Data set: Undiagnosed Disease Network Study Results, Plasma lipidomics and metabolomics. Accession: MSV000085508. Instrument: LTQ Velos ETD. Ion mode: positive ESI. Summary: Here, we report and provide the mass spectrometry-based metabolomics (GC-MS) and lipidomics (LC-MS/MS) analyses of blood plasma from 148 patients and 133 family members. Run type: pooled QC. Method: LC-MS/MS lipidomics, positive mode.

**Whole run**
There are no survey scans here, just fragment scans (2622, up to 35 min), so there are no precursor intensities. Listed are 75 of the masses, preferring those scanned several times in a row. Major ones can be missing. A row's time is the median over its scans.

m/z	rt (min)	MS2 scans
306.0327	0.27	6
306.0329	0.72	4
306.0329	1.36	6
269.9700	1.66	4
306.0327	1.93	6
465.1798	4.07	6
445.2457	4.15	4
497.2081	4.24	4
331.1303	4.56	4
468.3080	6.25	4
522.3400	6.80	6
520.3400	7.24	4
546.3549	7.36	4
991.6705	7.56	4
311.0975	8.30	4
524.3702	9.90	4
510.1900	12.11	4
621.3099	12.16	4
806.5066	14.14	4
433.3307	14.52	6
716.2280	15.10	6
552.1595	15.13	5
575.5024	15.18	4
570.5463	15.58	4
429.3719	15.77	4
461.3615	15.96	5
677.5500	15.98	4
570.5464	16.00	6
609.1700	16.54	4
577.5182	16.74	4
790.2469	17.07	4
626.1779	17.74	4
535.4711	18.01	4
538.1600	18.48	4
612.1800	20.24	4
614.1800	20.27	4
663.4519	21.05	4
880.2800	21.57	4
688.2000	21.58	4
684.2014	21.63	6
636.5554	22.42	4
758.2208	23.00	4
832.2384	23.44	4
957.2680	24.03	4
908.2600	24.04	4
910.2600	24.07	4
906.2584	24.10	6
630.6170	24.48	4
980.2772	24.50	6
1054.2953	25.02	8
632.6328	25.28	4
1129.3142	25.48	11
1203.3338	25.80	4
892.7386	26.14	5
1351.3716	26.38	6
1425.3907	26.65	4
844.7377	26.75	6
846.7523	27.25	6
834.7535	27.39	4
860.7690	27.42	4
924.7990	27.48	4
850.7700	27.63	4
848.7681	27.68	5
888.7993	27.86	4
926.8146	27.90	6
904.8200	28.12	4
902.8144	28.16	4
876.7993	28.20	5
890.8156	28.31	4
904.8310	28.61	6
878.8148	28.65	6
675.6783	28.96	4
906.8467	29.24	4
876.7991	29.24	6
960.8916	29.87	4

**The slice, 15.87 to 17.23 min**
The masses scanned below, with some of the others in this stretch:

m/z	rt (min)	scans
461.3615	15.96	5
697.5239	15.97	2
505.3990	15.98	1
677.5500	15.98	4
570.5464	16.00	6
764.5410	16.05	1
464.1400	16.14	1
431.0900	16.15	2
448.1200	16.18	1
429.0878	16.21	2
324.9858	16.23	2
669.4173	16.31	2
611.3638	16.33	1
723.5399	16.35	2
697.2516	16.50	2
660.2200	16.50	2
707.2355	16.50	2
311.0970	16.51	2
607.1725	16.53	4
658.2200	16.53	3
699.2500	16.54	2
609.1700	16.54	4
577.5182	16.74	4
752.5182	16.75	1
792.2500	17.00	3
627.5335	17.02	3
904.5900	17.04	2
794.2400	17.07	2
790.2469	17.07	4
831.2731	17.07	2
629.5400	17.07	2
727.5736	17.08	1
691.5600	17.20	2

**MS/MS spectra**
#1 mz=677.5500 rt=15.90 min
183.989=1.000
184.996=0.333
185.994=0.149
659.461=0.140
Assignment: Reads as inorganic or metal-containing ion. This scan alone may not settle the call. Confidence 0.78.

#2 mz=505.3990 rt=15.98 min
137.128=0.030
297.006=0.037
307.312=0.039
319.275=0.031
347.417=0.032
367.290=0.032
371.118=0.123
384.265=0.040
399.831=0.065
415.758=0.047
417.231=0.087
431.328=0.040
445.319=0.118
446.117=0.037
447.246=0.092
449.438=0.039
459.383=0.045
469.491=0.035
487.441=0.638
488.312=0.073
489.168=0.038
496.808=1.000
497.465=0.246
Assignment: Ion formula probably C30H53N2O4+. This scan alone may not settle the call. Some main peaks are unassigned, so the spectrum may be mixed.

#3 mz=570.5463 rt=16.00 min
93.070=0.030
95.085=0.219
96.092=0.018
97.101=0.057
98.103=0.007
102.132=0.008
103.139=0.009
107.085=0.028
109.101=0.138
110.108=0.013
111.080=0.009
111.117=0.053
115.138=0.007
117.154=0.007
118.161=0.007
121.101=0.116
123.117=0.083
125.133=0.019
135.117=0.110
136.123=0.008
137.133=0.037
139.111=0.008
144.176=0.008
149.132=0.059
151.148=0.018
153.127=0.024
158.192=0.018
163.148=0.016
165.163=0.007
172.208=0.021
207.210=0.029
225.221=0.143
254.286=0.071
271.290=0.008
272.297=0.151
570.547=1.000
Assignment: Fragments with one fitting formula: 163.148 C12H19+, 151.148 C11H19+, 149.132 C11H17+, 137.133 C10H17+, 135.117 C10H15+, 125.133 C9H17+, 123.117 C9H15+, 121.101 C9H13+, 111.117 C8H15+, 109.101 C8H13+, 107.085 C8H11+, 97.101 C7H13+, 95.085 C7H11+, 93.070 C7H9+. No formula scored well. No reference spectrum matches.

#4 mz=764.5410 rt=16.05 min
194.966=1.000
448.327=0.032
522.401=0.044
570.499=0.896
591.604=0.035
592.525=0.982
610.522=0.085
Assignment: Ion formula probably C40H79NO10P+. This scan alone may not settle the call.

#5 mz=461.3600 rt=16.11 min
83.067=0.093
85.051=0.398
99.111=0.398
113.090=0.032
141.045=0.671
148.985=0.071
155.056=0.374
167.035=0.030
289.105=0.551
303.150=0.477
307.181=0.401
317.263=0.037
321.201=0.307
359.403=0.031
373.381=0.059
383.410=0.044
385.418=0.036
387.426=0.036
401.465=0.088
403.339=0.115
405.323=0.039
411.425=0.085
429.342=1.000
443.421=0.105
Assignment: Ion formula probably C29H49O4+. This scan alone may not settle the call. Some main peaks are unassigned, so the spectrum may be mixed.

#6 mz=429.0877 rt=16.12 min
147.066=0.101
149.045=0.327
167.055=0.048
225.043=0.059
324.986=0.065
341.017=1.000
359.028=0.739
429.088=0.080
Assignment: Reads as siloxane background ion. Confidence 0.95.

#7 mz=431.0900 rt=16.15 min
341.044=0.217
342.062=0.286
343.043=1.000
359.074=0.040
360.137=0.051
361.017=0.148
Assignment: Reads as inorganic or metal-containing ion. This scan alone may not settle the call. Confidence 0.78.

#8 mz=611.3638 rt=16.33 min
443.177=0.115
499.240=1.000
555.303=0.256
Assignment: Ion formula probably C40H52O3P+. Confidence 0.66.
Possible structures for C40H51O3P [M+H]+ (probability): CC(C)(C)c1ccc(OP(Oc2ccc(-c3ccccc3)cc2)Oc2ccc(C(C)(C)C)cc2C(C)(C)C)c(C(C)(C)C)c1 (in silico) (0.10); other (0.90)
Assigned peaks: m/z 555.303 C36H44O3P+ (C4H8 lost); m/z 499.240 C32H36O3P+; m/z 443.177 C28H28O3P+

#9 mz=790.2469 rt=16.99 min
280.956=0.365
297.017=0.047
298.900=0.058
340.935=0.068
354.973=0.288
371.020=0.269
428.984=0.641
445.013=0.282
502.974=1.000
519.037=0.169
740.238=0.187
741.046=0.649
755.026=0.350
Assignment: Reads as siloxane background ion. This scan alone may not settle the call. Confidence 0.93.

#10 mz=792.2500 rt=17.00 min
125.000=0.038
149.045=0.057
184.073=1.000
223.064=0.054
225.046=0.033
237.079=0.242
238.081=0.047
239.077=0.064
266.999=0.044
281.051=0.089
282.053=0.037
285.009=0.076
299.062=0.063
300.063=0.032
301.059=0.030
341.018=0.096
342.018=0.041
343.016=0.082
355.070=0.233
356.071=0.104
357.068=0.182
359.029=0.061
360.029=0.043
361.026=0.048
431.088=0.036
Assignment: Reads as siloxane background ion. This scan alone may not settle the call. Confidence 0.93.

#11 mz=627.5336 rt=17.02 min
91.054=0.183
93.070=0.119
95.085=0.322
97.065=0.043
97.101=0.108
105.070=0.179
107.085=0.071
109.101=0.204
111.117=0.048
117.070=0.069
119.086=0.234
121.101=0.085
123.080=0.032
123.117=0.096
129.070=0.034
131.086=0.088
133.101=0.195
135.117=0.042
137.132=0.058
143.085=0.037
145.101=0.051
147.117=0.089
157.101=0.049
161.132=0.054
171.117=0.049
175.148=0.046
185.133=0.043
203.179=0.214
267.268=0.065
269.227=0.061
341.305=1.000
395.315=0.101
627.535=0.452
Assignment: Ion formula probably C41H71O4+.
Assigned peaks: m/z 627.535 precursor; m/z 395.315 C24H43O4+; m/z 341.305 C21H41O3+; m/z 269.227 C20H29+; m/z 267.268 C18H35O+; m/z 203.179 C15H23+; m/z 185.133 C14H17+; m/z 175.148 C13H19+; m/z 171.117 C13H15+; m/z 161.132 C12H17+; m/z 157.101 C12H13+; m/z 147.117 C11H15+; m/z 145.101 C11H13+; m/z 137.132 C10H17+; m/z 135.117 C10H15+; m/z 133.101 C10H13+; m/z 131.086 C10H11+; m/z 123.117 C9H15+; m/z 121.101 C9H13+; m/z 119.086 C9H11+; m/z 117.070 C9H9+; m/z 111.117 C8H15+; m/z 109.101 C8H13+; m/z 107.085 C8H11+; m/z 105.070 C8H9+; m/z 97.101 C7H13+; m/z 97.065 C6H9O+; m/z 95.085 C7H11+; m/z 93.070 C7H9+; m/z 91.054 C7H7+

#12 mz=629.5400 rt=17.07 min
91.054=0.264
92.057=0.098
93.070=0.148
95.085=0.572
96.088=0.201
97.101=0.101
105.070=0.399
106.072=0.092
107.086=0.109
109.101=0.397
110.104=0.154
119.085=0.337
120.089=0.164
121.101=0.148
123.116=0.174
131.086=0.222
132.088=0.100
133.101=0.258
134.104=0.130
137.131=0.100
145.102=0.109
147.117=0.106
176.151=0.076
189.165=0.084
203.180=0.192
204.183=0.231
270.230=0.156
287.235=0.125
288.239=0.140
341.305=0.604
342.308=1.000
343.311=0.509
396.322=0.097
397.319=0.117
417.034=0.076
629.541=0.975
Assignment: Ion formula probably C41H71O4+. Confidence 0.83. Class: Glycerolipids. The selected precursor is its M+2 isotope peak.

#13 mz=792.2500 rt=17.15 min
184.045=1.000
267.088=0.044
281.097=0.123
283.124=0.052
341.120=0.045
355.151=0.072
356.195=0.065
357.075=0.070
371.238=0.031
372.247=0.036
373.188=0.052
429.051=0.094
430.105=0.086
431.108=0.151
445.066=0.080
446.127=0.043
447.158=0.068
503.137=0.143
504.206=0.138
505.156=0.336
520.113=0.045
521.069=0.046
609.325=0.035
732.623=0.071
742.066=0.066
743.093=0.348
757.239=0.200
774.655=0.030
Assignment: Reads as siloxane background ion. This scan alone may not settle the call. Confidence 0.93.

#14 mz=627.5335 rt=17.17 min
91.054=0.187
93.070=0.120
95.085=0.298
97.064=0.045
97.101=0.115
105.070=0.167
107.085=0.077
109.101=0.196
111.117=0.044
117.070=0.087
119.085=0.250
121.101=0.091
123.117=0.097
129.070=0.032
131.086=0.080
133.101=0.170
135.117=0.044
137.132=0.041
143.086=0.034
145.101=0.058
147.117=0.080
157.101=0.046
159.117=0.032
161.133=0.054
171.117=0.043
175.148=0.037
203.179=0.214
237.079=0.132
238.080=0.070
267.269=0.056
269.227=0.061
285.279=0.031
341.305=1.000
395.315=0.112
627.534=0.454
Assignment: Ion formula probably C41H71O4+.
Assigned peaks: m/z 627.534 precursor; m/z 395.315 C24H43O4+; m/z 341.305 C21H41O3+; m/z 269.227 C20H29+; m/z 267.269 C18H35O+; m/z 203.179 C15H23+; m/z 171.117 C13H15+; m/z 161.133 C12H17+; m/z 157.101 C12H13+; m/z 147.117 C11H15+; m/z 145.101 C11H13+; m/z 137.132 C10H17+; m/z 135.117 C10H15+; m/z 133.101 C10H13+; m/z 131.086 C10H11+; m/z 123.117 C9H15+; m/z 121.101 C9H13+; m/z 119.085 C9H11+; m/z 117.070 C9H9+; m/z 111.117 C8H15+; m/z 109.101 C8H13+; m/z 107.085 C8H11+; m/z 105.070 C8H9+; m/z 97.101 C7H13+; m/z 97.064 C6H9O+; m/z 95.085 C7H11+; m/z 93.070 C7H9+; m/z 91.054 C7H7+

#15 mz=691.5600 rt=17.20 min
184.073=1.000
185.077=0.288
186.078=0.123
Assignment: Reads as inorganic or metal-containing ion. This scan alone may not settle the call. Confidence 0.60.

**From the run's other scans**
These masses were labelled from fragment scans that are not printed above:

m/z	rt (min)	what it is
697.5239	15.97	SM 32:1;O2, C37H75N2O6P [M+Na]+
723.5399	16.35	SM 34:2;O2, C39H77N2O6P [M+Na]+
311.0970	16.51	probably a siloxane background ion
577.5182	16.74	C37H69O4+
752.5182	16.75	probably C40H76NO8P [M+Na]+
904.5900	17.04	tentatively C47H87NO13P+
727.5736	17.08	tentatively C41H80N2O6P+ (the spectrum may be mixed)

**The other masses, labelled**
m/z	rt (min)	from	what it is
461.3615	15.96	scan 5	tentatively C29H49O4+ (the spectrum may be mixed)
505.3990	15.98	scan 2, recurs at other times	tentatively C30H53N2O4+ (the spectrum may be mixed) (perhaps background, or a peak's tail)
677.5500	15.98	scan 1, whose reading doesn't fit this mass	unlabelled
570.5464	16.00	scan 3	unlabelled
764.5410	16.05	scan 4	tentatively C40H79NO10P+
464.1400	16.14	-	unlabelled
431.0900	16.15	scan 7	probably an inorganic or metal-containing ion
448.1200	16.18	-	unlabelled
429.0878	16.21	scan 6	probably a siloxane background ion
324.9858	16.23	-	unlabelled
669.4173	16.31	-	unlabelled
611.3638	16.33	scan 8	tentatively C40H52O3P+
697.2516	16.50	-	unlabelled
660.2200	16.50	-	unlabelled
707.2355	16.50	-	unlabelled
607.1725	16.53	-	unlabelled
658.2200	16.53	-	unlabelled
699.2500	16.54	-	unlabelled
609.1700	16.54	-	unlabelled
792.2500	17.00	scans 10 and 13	probably a siloxane background ion
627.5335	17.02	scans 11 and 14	tentatively C41H71O4+
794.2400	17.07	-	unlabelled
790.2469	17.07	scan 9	probably a siloxane background ion
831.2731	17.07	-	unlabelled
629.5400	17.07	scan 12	perhaps an isotope peak of C41H71O4+
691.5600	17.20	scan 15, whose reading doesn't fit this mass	unlabelled